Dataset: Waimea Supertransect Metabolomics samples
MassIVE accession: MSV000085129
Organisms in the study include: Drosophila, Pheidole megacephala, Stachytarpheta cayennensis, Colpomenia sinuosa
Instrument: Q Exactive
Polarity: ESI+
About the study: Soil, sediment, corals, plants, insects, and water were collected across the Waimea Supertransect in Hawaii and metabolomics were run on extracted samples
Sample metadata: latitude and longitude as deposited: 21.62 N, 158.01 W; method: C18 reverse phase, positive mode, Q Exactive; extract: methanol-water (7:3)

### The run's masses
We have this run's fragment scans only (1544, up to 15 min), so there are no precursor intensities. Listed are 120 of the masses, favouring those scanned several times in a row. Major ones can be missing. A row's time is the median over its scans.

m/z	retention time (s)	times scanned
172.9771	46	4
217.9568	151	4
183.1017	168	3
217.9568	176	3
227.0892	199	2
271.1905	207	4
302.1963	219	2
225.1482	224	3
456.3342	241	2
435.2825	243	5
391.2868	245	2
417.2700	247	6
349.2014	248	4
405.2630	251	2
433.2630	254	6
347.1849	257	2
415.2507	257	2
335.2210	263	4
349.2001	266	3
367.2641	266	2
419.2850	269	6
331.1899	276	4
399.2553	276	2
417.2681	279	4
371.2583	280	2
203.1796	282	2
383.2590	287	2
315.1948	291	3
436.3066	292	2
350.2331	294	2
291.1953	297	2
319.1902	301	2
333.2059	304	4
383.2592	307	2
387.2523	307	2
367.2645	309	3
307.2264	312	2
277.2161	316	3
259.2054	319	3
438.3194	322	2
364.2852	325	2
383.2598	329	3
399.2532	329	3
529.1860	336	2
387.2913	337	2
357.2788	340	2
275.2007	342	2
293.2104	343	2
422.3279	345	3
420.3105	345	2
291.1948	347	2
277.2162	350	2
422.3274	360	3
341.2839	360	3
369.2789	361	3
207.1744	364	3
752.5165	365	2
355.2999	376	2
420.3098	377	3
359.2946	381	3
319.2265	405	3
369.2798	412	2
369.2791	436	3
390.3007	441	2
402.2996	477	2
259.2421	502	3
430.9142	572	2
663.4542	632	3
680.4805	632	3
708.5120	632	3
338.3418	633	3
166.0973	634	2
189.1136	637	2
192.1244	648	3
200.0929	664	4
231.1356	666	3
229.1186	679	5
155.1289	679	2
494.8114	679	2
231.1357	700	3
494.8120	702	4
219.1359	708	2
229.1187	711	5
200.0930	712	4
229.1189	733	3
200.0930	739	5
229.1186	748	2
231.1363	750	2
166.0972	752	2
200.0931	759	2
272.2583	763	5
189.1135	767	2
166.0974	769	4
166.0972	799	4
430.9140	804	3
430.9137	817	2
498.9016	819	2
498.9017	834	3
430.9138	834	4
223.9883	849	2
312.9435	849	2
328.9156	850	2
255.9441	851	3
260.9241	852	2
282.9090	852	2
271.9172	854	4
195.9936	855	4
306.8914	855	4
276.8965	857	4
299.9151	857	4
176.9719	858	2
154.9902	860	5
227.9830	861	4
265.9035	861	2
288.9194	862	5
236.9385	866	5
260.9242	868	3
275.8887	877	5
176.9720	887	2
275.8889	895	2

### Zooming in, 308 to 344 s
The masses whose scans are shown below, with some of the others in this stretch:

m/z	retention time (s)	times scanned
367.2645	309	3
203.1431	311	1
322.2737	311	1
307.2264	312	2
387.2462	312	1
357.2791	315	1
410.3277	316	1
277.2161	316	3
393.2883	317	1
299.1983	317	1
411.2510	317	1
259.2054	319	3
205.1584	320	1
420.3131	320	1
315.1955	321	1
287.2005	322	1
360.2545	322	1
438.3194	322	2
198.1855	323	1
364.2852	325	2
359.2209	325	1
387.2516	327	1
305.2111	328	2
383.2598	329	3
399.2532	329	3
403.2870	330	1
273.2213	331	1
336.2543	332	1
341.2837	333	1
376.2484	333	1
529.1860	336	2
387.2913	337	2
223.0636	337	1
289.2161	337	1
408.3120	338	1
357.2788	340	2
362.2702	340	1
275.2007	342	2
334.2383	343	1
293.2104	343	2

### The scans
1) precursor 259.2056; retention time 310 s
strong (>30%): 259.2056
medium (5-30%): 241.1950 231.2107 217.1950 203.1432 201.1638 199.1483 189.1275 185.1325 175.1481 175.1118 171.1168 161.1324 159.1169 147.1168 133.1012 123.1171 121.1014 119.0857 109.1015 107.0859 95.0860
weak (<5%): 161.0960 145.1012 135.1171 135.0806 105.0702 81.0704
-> Composition C18H27O+; not identified further.
Peak assignments: 259.2056 C18H27O+ precursor | 241.1950 C18H25+ (H2O lost) | 231.2107 C17H27+ (CO lost) | 217.1950 C16H25+ (C2H2O lost) | 203.1432 C14H19O+ (C4H8 lost) | 201.1638 C15H21+ (C3H6O lost) | 199.1483 C15H19+ (C3H8O lost) | 189.1275 C13H17O+ (C5H10 lost) | 185.1325 C14H17+ (C4H10O lost) | 175.1481 C13H19+ (C5H8O lost) | 175.1118 C12H15O+ (C6H12 lost) | 171.1168 C13H15+ (C5H12O lost) | 161.1324 C12H17+ (C6H10O lost) | 161.0960 C11H13O+ (C7H14 lost) | 159.1169 C12H15+ (C6H12O lost) | 147.1168 C11H15+ (C7H12O lost) | 145.1012 C11H13+ (C7H14O lost) | 135.1171 C10H15+ (C8H12O lost) | 135.0806 C9H11O+ (C9H16 lost) | 133.1012 C10H13+ (C8H14O lost) | 123.1171 C9H15+ (C9H12O lost) | 119.0857 C9H11+ (C9H16O lost) | 109.1015 C8H13+ (C10H14O lost) | 107.0859 C8H11+ (C10H16O lost) | 105.0702 C8H9+ (C10H18O lost) | 95.0860 C7H11+ (C11H16O lost) | 81.0704 C6H9+ (C12H18O lost)

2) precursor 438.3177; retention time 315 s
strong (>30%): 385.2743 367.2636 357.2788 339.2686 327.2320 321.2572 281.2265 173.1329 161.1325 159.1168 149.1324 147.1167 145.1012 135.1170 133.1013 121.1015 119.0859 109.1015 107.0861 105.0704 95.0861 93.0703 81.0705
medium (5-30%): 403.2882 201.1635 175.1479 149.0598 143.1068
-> Fragments with one fitting formula: 173.1329 C13H17+, 161.1325 C12H17+, 159.1168 C12H15+, 149.1324 C11H17+, 147.1167 C11H15+, 145.1012 C11H13+, 135.1170 C10H15+, 133.1013 C10H13+, 119.0859 C9H11+, 109.1015 C8H13+, 107.0861 C8H11+, 105.0704 C8H9+, 95.0861 C7H11+, 93.0703 C7H9+, 81.0705 C6H9+.

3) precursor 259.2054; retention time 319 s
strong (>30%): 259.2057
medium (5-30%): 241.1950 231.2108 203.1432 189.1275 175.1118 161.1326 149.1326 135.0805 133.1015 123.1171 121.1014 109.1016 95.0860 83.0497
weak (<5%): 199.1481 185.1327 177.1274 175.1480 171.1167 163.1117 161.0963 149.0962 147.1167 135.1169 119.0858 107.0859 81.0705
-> Composition C18H27O+; not identified further.
Peak assignments: 259.2057 C18H27O+ precursor | 241.1950 C18H25+ (H2O lost) | 231.2108 C17H27+ (CO lost) | 203.1432 C14H19O+ (C4H8 lost) | 199.1481 C15H19+ (C3H8O lost) | 189.1275 C13H17O+ (C5H10 lost) | 185.1327 C14H17+ (C4H10O lost) | 177.1274 C12H17O+ (C6H10 lost) | 175.1480 C13H19+ (C5H8O lost) | 175.1118 C12H15O+ (C6H12 lost) | 171.1167 C13H15+ (C5H12O lost) | 163.1117 C11H15O+ (C7H12 lost) | 161.1326 C12H17+ (C6H10O lost) | 161.0963 C11H13O+ (C7H14 lost) | 149.1326 C11H17+ (C7H10O lost) | 149.0962 C10H13O+ (C8H14 lost) | 147.1167 C11H15+ (C7H12O lost) | 135.1169 C10H15+ (C8H12O lost) | 135.0805 C9H11O+ (C9H16 lost) | 133.1015 C10H13+ (C8H14O lost) | 123.1171 C9H15+ (C9H12O lost) | 119.0858 C9H11+ (C9H16O lost) | 109.1016 C8H13+ (C10H14O lost) | 107.0859 C8H11+ (C10H16O lost) | 95.0860 C7H11+ (C11H16O lost) | 83.0497 C5H7O+ (C13H20 lost) | 81.0705 C6H9+ (C12H18O lost)

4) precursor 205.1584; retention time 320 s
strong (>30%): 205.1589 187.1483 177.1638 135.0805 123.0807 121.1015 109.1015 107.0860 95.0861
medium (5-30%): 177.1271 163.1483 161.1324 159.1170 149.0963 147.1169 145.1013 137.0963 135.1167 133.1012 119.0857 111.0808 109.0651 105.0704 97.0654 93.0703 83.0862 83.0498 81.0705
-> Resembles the [M+H-2H2O]+ spectrum of Dihydrojasmonic Acid (CCCCCC1C(=O)CCC1CC(=O)O, m/z 177.1274); the precursor differs by +C2H4. 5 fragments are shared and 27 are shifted. Ion formula C14H21O+. Treat the relationship as a lead only.
Peak assignments: 205.1589 C14H21O+ precursor | 187.1483 C14H19+ (H2O lost) | 177.1638 C13H21+ (CO lost) | 177.1271 C12H17O+ (C2H4 lost) | 163.1483 C12H19+ (C2H2O lost) | 161.1324 C12H17+ (C2H4O lost) | 159.1170 C12H15+ (C2H6O lost) | 149.0963 C10H13O+ (C4H8 lost) | 147.1169 C11H15+ (C3H6O lost) | 145.1013 C11H13+ (C3H8O lost) | 137.0963 C9H13O+ (C5H8 lost) | 135.1167 C10H15+ (C4H6O lost) | 135.0805 C9H11O+ (C5H10 lost) | 133.1012 C10H13+ (C4H8O lost) | 123.0807 C8H11O+ (C6H10 lost) | 119.0857 C9H11+ (C5H10O lost) | 111.0808 C7H11O+ (C7H10 lost) | 109.1015 C8H13+ (C6H8O lost) | 109.0651 C7H9O+ (C7H12 lost) | 107.0860 C8H11+ (C6H10O lost) | 105.0704 C8H9+ (C6H12O lost) | 97.0654 C6H9O+ (C8H12 lost) | 95.0861 C7H11+ (C7H10O lost) | 93.0703 C7H9+ (C7H12O lost) | 83.0862 C6H11+ (C8H10O lost) | 83.0498 C5H7O+ (C9H14 lost) | 81.0705 C6H9+ (C8H12O lost)

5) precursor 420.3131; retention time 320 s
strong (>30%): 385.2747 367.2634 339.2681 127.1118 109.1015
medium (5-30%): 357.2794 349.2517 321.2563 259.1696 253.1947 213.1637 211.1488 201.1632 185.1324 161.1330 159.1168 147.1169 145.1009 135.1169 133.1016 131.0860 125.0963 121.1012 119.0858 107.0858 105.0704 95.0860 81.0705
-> C25H42NO4+; most likely C25H38O4 as [M+NH4]+. No structure assigned.
Peak assignments: 385.2747 C25H37O3+ (H2O + NH3 lost) | 367.2634 C25H35O2+ (2 H2O + NH3 lost) | 357.2794 C24H37O2+ (CH5NO2 lost) | 339.2681 C24H35O+ | 259.1696 C17H23O2+ (C8H19NO2 lost) | 213.1637 C16H21+ | 211.1488 C16H19+ | 185.1324 C14H17+ | 161.1330 C12H17+ | 159.1168 C12H15+ | 147.1169 C11H15+ | 145.1009 C11H13+ | 135.1169 C10H15+ | 133.1016 C10H13+ | 131.0860 C10H11+ | 127.1118 C8H15O+ | 125.0963 C8H13O+ | 119.0858 C9H11+ | 109.1015 C8H13+ | 107.0858 C8H11+ | 105.0704 C8H9+ | 95.0860 C7H11+ | 81.0705 C6H9+

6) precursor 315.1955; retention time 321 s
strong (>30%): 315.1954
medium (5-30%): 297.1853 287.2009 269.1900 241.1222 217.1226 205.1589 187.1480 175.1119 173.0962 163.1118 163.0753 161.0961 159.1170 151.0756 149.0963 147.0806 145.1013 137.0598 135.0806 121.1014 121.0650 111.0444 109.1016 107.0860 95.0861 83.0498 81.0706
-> Composition C20H27O3+; not identified further.
Peak assignments: 315.1954 C20H27O3+ precursor | 297.1853 C20H25O2+ (H2O lost) | 287.2009 C19H27O2+ (CO lost) | 269.1900 C19H25O+ (CH2O2 lost) | 241.1222 C16H17O2+ (C4H10O lost) | 217.1226 C14H17O2+ (C6H10O lost) | 205.1589 C14H21O+ (C6H6O2 lost) | 187.1480 C14H19+ (C6H8O3 lost) | 175.1119 C12H15O+ (C8H12O2 lost) | 173.0962 C12H13O+ (C8H14O2 lost) | 163.1118 C11H15O+ (C9H12O2 lost) | 163.0753 C10H11O2+ (C10H16O lost) | 161.0961 C11H13O+ (C9H14O2 lost) | 159.1170 C12H15+ (C8H12O3 lost) | 151.0756 C9H11O2+ (C11H16O lost) | 149.0963 C10H13O+ (C10H14O2 lost) | 147.0806 C10H11O+ (C10H16O2 lost) | 145.1013 C11H13+ (C9H14O3 lost) | 137.0598 C8H9O2+ (C12H18O lost) | 135.0806 C9H11O+ (C11H16O2 lost) | 121.0650 C8H9O+ (C12H18O2 lost) | 111.0444 C6H7O2+ | 109.1016 C8H13+ | 107.0860 C8H11+ | 95.0861 C7H11+ | 83.0498 C5H7O+ | 81.0706 C6H9+

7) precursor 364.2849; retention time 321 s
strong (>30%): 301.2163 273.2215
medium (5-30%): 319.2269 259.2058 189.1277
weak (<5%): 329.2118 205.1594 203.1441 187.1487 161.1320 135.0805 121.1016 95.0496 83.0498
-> C22H38NO3+; most likely C22H34O3 as [M+NH4]+. No structure assigned.
Peak assignments: 319.2269 C20H31O3+ (C2H7N lost) | 301.2163 C20H29O2+ | 273.2215 C19H29O+ (C3H9NO2 lost) | 259.2058 C18H27O+ (C4H11NO2 lost) | 205.1594 C14H21O+ (C8H17NO2 lost) | 189.1277 C13H17O+ (C9H21NO2 lost)

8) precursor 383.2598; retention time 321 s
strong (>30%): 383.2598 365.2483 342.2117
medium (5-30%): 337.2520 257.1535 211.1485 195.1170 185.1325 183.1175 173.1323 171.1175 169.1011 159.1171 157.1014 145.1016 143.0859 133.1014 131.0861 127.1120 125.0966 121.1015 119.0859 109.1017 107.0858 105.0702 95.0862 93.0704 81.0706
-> Ion formula probably C25H35O3+.
Peak assignments: 383.2598 C25H35O3+ precursor | 365.2483 C25H33O2+ (H2O lost) | 337.2520 C24H33O+ (CH2O2 lost) | 257.1535 C17H21O2+ (C8H14O lost) | 211.1485 C16H19+ (C9H16O3 lost) | 195.1170 C15H15+ (C10H20O3 lost) | 185.1325 C14H17+ (C11H18O3 lost) | 183.1175 C14H15+ | 173.1323 C13H17+ | 171.1175 C13H15+ | 169.1011 C13H13+ | 159.1171 C12H15+ | 157.1014 C12H13+ | 145.1016 C11H13+ | 143.0859 C11H11+ | 133.1014 C10H13+ | 131.0861 C10H11+ | 127.1120 C8H15O+ | 125.0966 C8H13O+ | 119.0859 C9H11+ | 109.1017 C8H13+ | 107.0858 C8H11+ | 105.0702 C8H9+ | 95.0862 C7H11+ | 93.0704 C7H9+ | 81.0706 C6H9+

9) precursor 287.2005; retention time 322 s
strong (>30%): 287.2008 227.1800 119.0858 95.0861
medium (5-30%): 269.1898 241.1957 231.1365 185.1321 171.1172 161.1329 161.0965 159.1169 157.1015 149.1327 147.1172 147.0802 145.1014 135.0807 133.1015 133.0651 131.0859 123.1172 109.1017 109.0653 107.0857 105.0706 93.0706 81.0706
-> Composition C19H27O2+; not identified further.
Peak assignments: 287.2008 C19H27O2+ precursor | 269.1898 C19H25O+ (H2O lost) | 241.1957 C18H25+ (CH2O2 lost) | 227.1800 C17H23+ (C2H4O2 lost) | 185.1321 C14H17+ (C5H10O2 lost) | 171.1172 C13H15+ (C6H12O2 lost) | 161.1329 C12H17+ (C7H10O2 lost) | 161.0965 C11H13O+ (C8H14O lost) | 159.1169 C12H15+ (C7H12O2 lost) | 157.1015 C12H13+ (C7H14O2 lost) | 149.1327 C11H17+ (C8H10O2 lost) | 147.1172 C11H15+ (C8H12O2 lost) | 147.0802 C10H11O+ (C9H16O lost) | 145.1014 C11H13+ (C8H14O2 lost) | 135.0807 C9H11O+ (C10H16O lost) | 133.1015 C10H13+ (C9H14O2 lost) | 133.0651 C9H9O+ (C10H18O lost) | 131.0859 C10H11+ (C9H16O2 lost) | 123.1172 C9H15+ (C10H12O2 lost) | 119.0858 C9H11+ (C10H16O2 lost) | 109.1017 C8H13+ (C11H14O2 lost) | 109.0653 C7H9O+ (C12H18O lost) | 107.0857 C8H11+ (C11H16O2 lost) | 105.0706 C8H9+ (C11H18O2 lost) | 95.0861 C7H11+ (C12H16O2 lost) | 93.0706 C7H9+ (C12H18O2 lost) | 81.0706 C6H9+

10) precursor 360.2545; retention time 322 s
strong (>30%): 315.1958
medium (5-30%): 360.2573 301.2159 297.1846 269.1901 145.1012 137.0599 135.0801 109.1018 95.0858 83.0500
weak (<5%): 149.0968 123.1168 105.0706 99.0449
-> Candidate ion formulas, none certain: C22H34NO3+, score 0.73. If right, neutral C22H33NO3, [M+H]+. Assuming C22H34NO3+: assigned ions: 315.1958 C20H27O3+, 301.2159 C20H29O2+, 297.1846 C20H25O2+, 269.1901 C19H25O+, 149.0968 C10H13O+, 145.1012 C11H13+, 137.0599 C8H9O2+, 135.0801 C9H11O+, 123.1168 C9H15+, 109.1018 C8H13+, 105.0706 C8H9+, 99.0449 C5H7O2+, 95.0858 C7H11+, 83.0500 C5H7O+.

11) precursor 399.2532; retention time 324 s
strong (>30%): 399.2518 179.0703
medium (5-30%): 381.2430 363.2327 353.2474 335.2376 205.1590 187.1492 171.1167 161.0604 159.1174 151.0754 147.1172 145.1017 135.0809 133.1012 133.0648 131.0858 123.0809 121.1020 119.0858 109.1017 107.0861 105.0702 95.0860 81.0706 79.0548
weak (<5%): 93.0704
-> Composition C25H35O4+; not identified further.
Peak assignments: 399.2518 C25H35O4+ precursor | 381.2430 C25H33O3+ (H2O lost) | 363.2327 C25H31O2+ (2 H2O lost) | 353.2474 C24H33O2+ (CH2O2 lost) | 335.2376 C24H31O+ (CH2O2 + H2O lost) | 205.1590 C14H21O+ (C11H14O3 lost) | 187.1492 C14H19+ | 179.0703 C10H11O3+ | 171.1167 C13H15+ | 161.0604 C10H9O2+ | 159.1174 C12H15+ | 151.0754 C9H11O2+ | 147.1172 C11H15+ | 145.1017 C11H13+ | 135.0809 C9H11O+ | 133.1012 C10H13+ | 133.0648 C9H9O+ | 131.0858 C10H11+ | 123.0809 C8H11O+ | 119.0858 C9H11+ | 109.1017 C8H13+ | 107.0861 C8H11+ | 105.0702 C8H9+ | 95.0860 C7H11+ | 93.0704 C7H9+ | 81.0706 C6H9+ | 79.0548 C6H7+

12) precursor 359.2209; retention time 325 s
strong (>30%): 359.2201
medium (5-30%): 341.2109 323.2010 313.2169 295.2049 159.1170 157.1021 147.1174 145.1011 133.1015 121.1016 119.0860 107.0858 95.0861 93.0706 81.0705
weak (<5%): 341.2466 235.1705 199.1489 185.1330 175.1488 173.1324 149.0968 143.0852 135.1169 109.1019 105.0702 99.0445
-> Precursor loses H2O to 341.2109, 2 H2O to 323.2010, CH2O2 to 313.2169, CH2O2 + H2O to 295.2049. Fragments with one fitting formula: 173.1324 C13H17+, 159.1170 C12H15+, 157.1021 C12H13+, 149.0968 C10H13O+, 147.1174 C11H15+, 145.1011 C11H13+, 143.0852 C11H11+, 135.1169 C10H15+, 133.1015 C10H13+, 119.0860 C9H11+, 109.1019 C8H13+, 107.0858 C8H11+, 105.0702 C8H9+, 99.0445 C5H7O2+, 95.0861 C7H11+, 93.0706 C7H9+, 81.0705 C6H9+.

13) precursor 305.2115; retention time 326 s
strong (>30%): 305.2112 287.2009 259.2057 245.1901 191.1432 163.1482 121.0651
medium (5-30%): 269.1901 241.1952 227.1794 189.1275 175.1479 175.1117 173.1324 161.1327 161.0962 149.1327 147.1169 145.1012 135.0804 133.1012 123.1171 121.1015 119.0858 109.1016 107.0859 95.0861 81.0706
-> Level 3: related to the [M+H-H2O]+ ion of 5-[5-(acetyloxymethyl)-1,2,4a-trimethyl-7-oxo-3,4,8,8a-tetrahydro-2H-naphthalen-1-yl]-3-methylpentanoic acid, CC(=O)OCC1=CC(=O)CC2C1(C)CCC(C)C2(C)CCC(C)CC(=O)O, with -C3H4O (-56.0262 Da). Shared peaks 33, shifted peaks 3. That gives C19H29O3+. The scaffold is a hypothesis.
Peak assignments: 305.2112 C19H29O3+ precursor | 259.2057 C18H27O+ (CH2O2 lost) | 245.1901 C17H25O+ (C2H4O2 lost) | 241.1952 C18H25+ (CH2O2 + H2O lost) | 227.1794 C17H23+ (C2H6O3 lost) | 189.1275 C13H17O+ (C6H12O2 lost) | 175.1479 C13H19+ (C6H10O3 lost) | 175.1117 C12H15O+ (C7H14O2 lost) | 173.1324 C13H17+ (C6H12O3 lost) | 161.1327 C12H17+ (C7H12O3 lost) | 161.0962 C11H13O+ (C8H16O2 lost) | 149.1327 C11H17+ (C8H12O3 lost) | 147.1169 C11H15+ (C8H14O3 lost) | 145.1012 C11H13+ (C8H16O3 lost) | 135.0804 C9H11O+ (C10H18O2 lost) | 133.1012 C10H13+ (C9H16O3 lost) | 123.1171 C9H15+ (C10H14O3 lost) | 121.0651 C8H9O+ (C11H20O2 lost) | 119.0858 C9H11+ (C10H18O3 lost) | 109.1016 C8H13+ (C11H16O3 lost) | 107.0859 C8H11+ (C11H18O3 lost) | 95.0861 C7H11+ | 81.0706 C6H9+

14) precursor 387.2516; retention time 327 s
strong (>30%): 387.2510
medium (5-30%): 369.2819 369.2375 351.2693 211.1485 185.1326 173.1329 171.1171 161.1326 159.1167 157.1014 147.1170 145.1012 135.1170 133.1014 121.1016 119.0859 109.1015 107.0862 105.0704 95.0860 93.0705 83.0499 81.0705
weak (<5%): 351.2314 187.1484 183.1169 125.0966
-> Precursor loses 2 H2O to 351.2314. Fragments with one fitting formula: 173.1329 C13H17+, 171.1171 C13H15+, 161.1326 C12H17+, 159.1167 C12H15+, 157.1014 C12H13+, 147.1170 C11H15+, 145.1012 C11H13+, 135.1170 C10H15+, 133.1014 C10H13+, 125.0966 C8H13O+, 119.0859 C9H11+, 109.1015 C8H13+, 107.0862 C8H11+, 105.0704 C8H9+, 95.0860 C7H11+, 93.0705 C7H9+, 83.0499 C5H7O+, 81.0705 C6H9+.

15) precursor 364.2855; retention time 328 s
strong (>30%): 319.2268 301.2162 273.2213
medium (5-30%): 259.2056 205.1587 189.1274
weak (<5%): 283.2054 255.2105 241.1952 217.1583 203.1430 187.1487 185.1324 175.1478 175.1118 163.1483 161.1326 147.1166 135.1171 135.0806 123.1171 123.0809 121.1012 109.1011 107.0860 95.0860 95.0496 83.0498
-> C22H38NO3+; most likely C22H34O3 as [M+NH4]+. No structure assigned.
Peak assignments: 319.2268 C20H31O3+ (C2H7N lost) | 301.2162 C20H29O2+ | 273.2213 C19H29O+ (C3H9NO2 lost) | 259.2056 C18H27O+ (C4H11NO2 lost) | 205.1587 C14H21O+ (C8H17NO2 lost) | 189.1274 C13H17O+ (C9H21NO2 lost) | 135.0806 C9H11O+ | 95.0860 C7H11+

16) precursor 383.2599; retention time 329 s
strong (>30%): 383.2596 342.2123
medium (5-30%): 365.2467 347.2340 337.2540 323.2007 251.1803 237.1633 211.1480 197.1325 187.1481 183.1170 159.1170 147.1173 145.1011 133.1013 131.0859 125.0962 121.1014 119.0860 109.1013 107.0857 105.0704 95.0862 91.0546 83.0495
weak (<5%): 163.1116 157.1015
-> Ion formula probably C25H35O3+. This ion alone may not settle the call.
Peak assignments: 383.2596 C25H35O3+ precursor | 365.2467 C25H33O2+ (H2O lost) | 337.2540 C24H33O+ (CH2O2 lost) | 323.2007 C22H27O2+ (C3H8O lost) | 251.1803 C19H23+ (C6H12O3 lost) | 237.1633 C18H21+ (C7H14O3 lost) | 211.1480 C16H19+ (C9H16O3 lost) | 197.1325 C15H17+ (C10H18O3 lost) | 187.1481 C14H19+ (C11H16O3 lost) | 183.1170 C14H15+ | 163.1116 C11H15O+ | 159.1170 C12H15+ | 157.1015 C12H13+ | 147.1173 C11H15+ | 145.1011 C11H13+ | 133.1013 C10H13+ | 131.0859 C10H11+ | 125.0962 C8H13O+ | 119.0860 C9H11+ | 109.1013 C8H13+ | 107.0857 C8H11+ | 105.0704 C8H9+ | 95.0862 C7H11+ | 91.0546 C7H7+ | 83.0495 C5H7O+

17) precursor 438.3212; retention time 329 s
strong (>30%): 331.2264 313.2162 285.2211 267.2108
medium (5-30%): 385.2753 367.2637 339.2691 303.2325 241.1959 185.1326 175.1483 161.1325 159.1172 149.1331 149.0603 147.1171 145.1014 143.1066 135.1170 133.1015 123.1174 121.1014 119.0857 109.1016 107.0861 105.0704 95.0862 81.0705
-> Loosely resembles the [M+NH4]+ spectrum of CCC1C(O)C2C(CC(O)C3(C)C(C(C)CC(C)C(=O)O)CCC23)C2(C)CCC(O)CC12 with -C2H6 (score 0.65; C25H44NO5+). Candidate ion formulas, none certain: C25H44NO5+, score 0.27. Fragments with one fitting formula: 161.1325 C12H17+, 159.1172 C12H15+, 149.1331 C11H17+, 147.1171 C11H15+, 145.1014 C11H13+, 135.1170 C10H15+, 133.1015 C10H13+, 123.1174 C9H15+, 119.0857 C9H11+, 109.1016 C8H13+, 107.0861 C8H11+, 105.0704 C8H9+, 95.0862 C7H11+, 81.0705 C6H9+.

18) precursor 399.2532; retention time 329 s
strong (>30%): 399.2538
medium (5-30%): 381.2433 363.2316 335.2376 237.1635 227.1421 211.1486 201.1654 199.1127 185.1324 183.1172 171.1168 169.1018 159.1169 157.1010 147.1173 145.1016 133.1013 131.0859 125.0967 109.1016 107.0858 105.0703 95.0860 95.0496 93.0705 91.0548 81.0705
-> Composition C25H35O4+; not identified further.
Peak assignments: 399.2538 C25H35O4+ precursor | 381.2433 C25H33O3+ (H2O lost) | 363.2316 C25H31O2+ (2 H2O lost) | 335.2376 C24H31O+ (CH2O2 + H2O lost) | 237.1635 C18H21+ (C7H14O4 lost) | 211.1486 C16H19+ (C9H16O4 lost) | 199.1127 C14H15O+ | 185.1324 C14H17+ | 183.1172 C14H15+ | 171.1168 C13H15+ | 169.1018 C13H13+ | 159.1169 C12H15+ | 157.1010 C12H13+ | 147.1173 C11H15+ | 145.1016 C11H13+ | 133.1013 C10H13+ | 131.0859 C10H11+ | 125.0967 C8H13O+ | 109.1016 C8H13+ | 107.0858 C8H11+ | 105.0703 C8H9+ | 95.0860 C7H11+ | 95.0496 C6H7O+ | 93.0705 C7H9+ | 91.0548 C7H7+ | 81.0705 C6H9+

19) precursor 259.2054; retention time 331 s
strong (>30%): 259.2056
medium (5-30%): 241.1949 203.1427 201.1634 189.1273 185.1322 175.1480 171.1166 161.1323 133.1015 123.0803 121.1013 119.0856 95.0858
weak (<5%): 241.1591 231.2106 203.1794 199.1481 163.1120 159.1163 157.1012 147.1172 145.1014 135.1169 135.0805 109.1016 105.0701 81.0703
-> Composition C18H27O+; not identified further.
Peak assignments: 259.2056 C18H27O+ precursor | 241.1949 C18H25+ (H2O lost) | 231.2106 C17H27+ (CO lost) | 203.1794 C15H23+ (C3H4O lost) | 203.1427 C14H19O+ (C4H8 lost) | 201.1634 C15H21+ (C3H6O lost) | 199.1481 C15H19+ (C3H8O lost) | 189.1273 C13H17O+ (C5H10 lost) | 185.1322 C14H17+ (C4H10O lost) | 175.1480 C13H19+ (C5H8O lost) | 171.1166 C13H15+ (C5H12O lost) | 163.1120 C11H15O+ (C7H12 lost) | 161.1323 C12H17+ (C6H10O lost) | 159.1163 C12H15+ (C6H12O lost) | 157.1012 C12H13+ (C6H14O lost) | 147.1172 C11H15+ (C7H12O lost) | 145.1014 C11H13+ (C7H14O lost) | 135.1169 C10H15+ (C8H12O lost) | 135.0805 C9H11O+ (C9H16 lost) | 133.1015 C10H13+ (C8H14O lost) | 123.0803 C8H11O+ (C10H16 lost) | 119.0856 C9H11+ (C9H16O lost) | 109.1016 C8H13+ (C10H14O lost) | 105.0701 C8H9+ (C10H18O lost) | 95.0858 C7H11+ (C11H16O lost) | 81.0703 C6H9+ (C12H18O lost)

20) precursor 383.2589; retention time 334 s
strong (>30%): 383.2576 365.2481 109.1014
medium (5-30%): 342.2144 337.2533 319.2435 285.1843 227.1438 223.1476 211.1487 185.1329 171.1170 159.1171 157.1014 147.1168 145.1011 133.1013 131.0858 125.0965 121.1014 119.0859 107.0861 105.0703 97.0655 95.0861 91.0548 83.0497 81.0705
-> Ion formula probably C25H35O3+.
Peak assignments: 383.2576 C25H35O3+ precursor | 365.2481 C25H33O2+ (H2O lost) | 337.2533 C24H33O+ (CH2O2 lost) | 319.2435 C24H31+ (CH2O2 + H2O lost) | 285.1843 C19H25O2+ (C6H10O lost) | 227.1438 C16H19O+ (C9H16O2 lost) | 211.1487 C16H19+ (C9H16O3 lost) | 185.1329 C14H17+ (C11H18O3 lost) | 171.1170 C13H15+ | 159.1171 C12H15+ | 157.1014 C12H13+ | 147.1168 C11H15+ | 145.1011 C11H13+ | 133.1013 C10H13+ | 131.0858 C10H11+ | 125.0965 C8H13O+ | 119.0859 C9H11+ | 109.1014 C8H13+ | 107.0861 C8H11+ | 105.0703 C8H9+ | 97.0655 C6H9O+ | 95.0861 C7H11+ | 91.0548 C7H7+ | 83.0497 C5H7O+ | 81.0705 C6H9+

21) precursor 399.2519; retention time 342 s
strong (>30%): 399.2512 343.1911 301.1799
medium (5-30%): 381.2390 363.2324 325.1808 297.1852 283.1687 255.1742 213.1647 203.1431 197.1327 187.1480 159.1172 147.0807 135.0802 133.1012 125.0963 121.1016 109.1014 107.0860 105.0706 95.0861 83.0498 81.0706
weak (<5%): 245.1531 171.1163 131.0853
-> Candidate ion formulas, none certain: C25H35O4+, score 0.88. Assuming C25H35O4+: fragments: 363.2324 C25H31O2+, 343.1911 C21H27O4+, 325.1808 C21H25O3+, 301.1799 C19H25O3+, 297.1852 C20H25O2+, 283.1687 C19H23O2+, 255.1742 C18H23O+, 245.1531 C16H21O2+, 213.1647 C16H21+, 203.1431 C14H19O+, 197.1327 C15H17+, 187.1480 C14H19+, 159.1172 C12H15+, 147.0807 C10H11O+, 135.0802 C9H11O+, 133.1012 C10H13+, 131.0853 C10H11+, 125.0963 C8H13O+, 109.1014 C8H13+, 107.0860 C8H11+, 105.0706 C8H9+, 95.0861 C7H11+, 83.0498 C5H7O+, 81.0706 C6H9+. Precursor loses C4H8 to 343.1911.

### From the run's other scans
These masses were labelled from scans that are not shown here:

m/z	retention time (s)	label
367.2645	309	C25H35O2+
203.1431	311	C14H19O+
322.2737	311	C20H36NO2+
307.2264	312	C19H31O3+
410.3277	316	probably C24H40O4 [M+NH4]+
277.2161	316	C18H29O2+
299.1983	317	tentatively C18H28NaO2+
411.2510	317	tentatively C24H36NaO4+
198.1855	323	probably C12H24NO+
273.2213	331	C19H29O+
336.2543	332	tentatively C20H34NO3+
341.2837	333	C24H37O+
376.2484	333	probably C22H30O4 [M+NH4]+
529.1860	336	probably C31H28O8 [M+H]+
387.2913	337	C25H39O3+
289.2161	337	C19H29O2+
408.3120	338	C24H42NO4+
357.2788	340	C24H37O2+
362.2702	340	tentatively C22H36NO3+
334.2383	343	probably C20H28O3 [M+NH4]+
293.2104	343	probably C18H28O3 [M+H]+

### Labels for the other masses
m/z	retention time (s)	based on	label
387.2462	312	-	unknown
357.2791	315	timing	probably [M+H-2H2O]+ of the molecule that gives 410.3277 (C24H40O4)
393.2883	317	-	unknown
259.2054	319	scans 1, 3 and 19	C18H27O+
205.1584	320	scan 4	C14H21O+
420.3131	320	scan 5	probably C25H38O4 [M+NH4]+
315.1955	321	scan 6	C20H27O3+
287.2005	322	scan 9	C19H27O2+
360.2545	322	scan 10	unknown
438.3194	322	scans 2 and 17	unknown
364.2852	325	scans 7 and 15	probably C22H34O3 [M+NH4]+
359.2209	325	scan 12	unknown
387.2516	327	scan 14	unknown
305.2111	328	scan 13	C19H29O3+
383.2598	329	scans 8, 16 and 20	tentatively C25H35O3+
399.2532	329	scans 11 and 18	C25H35O4+
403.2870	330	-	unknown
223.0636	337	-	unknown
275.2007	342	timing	probably [M+H-H2O]+ of the molecule that gives 293.2104 (C18H28O3)

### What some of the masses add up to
- At 316 s, 2 masses probably come from one molecule, C24H40O4: 410.3277 [M+NH4]+ and 357.2791 [M+H-2H2O]+.
- At 343 s, 2 masses probably come from one molecule, C18H28O3: 293.2104 [M+H]+ and 275.2007 [M+H-H2O]+.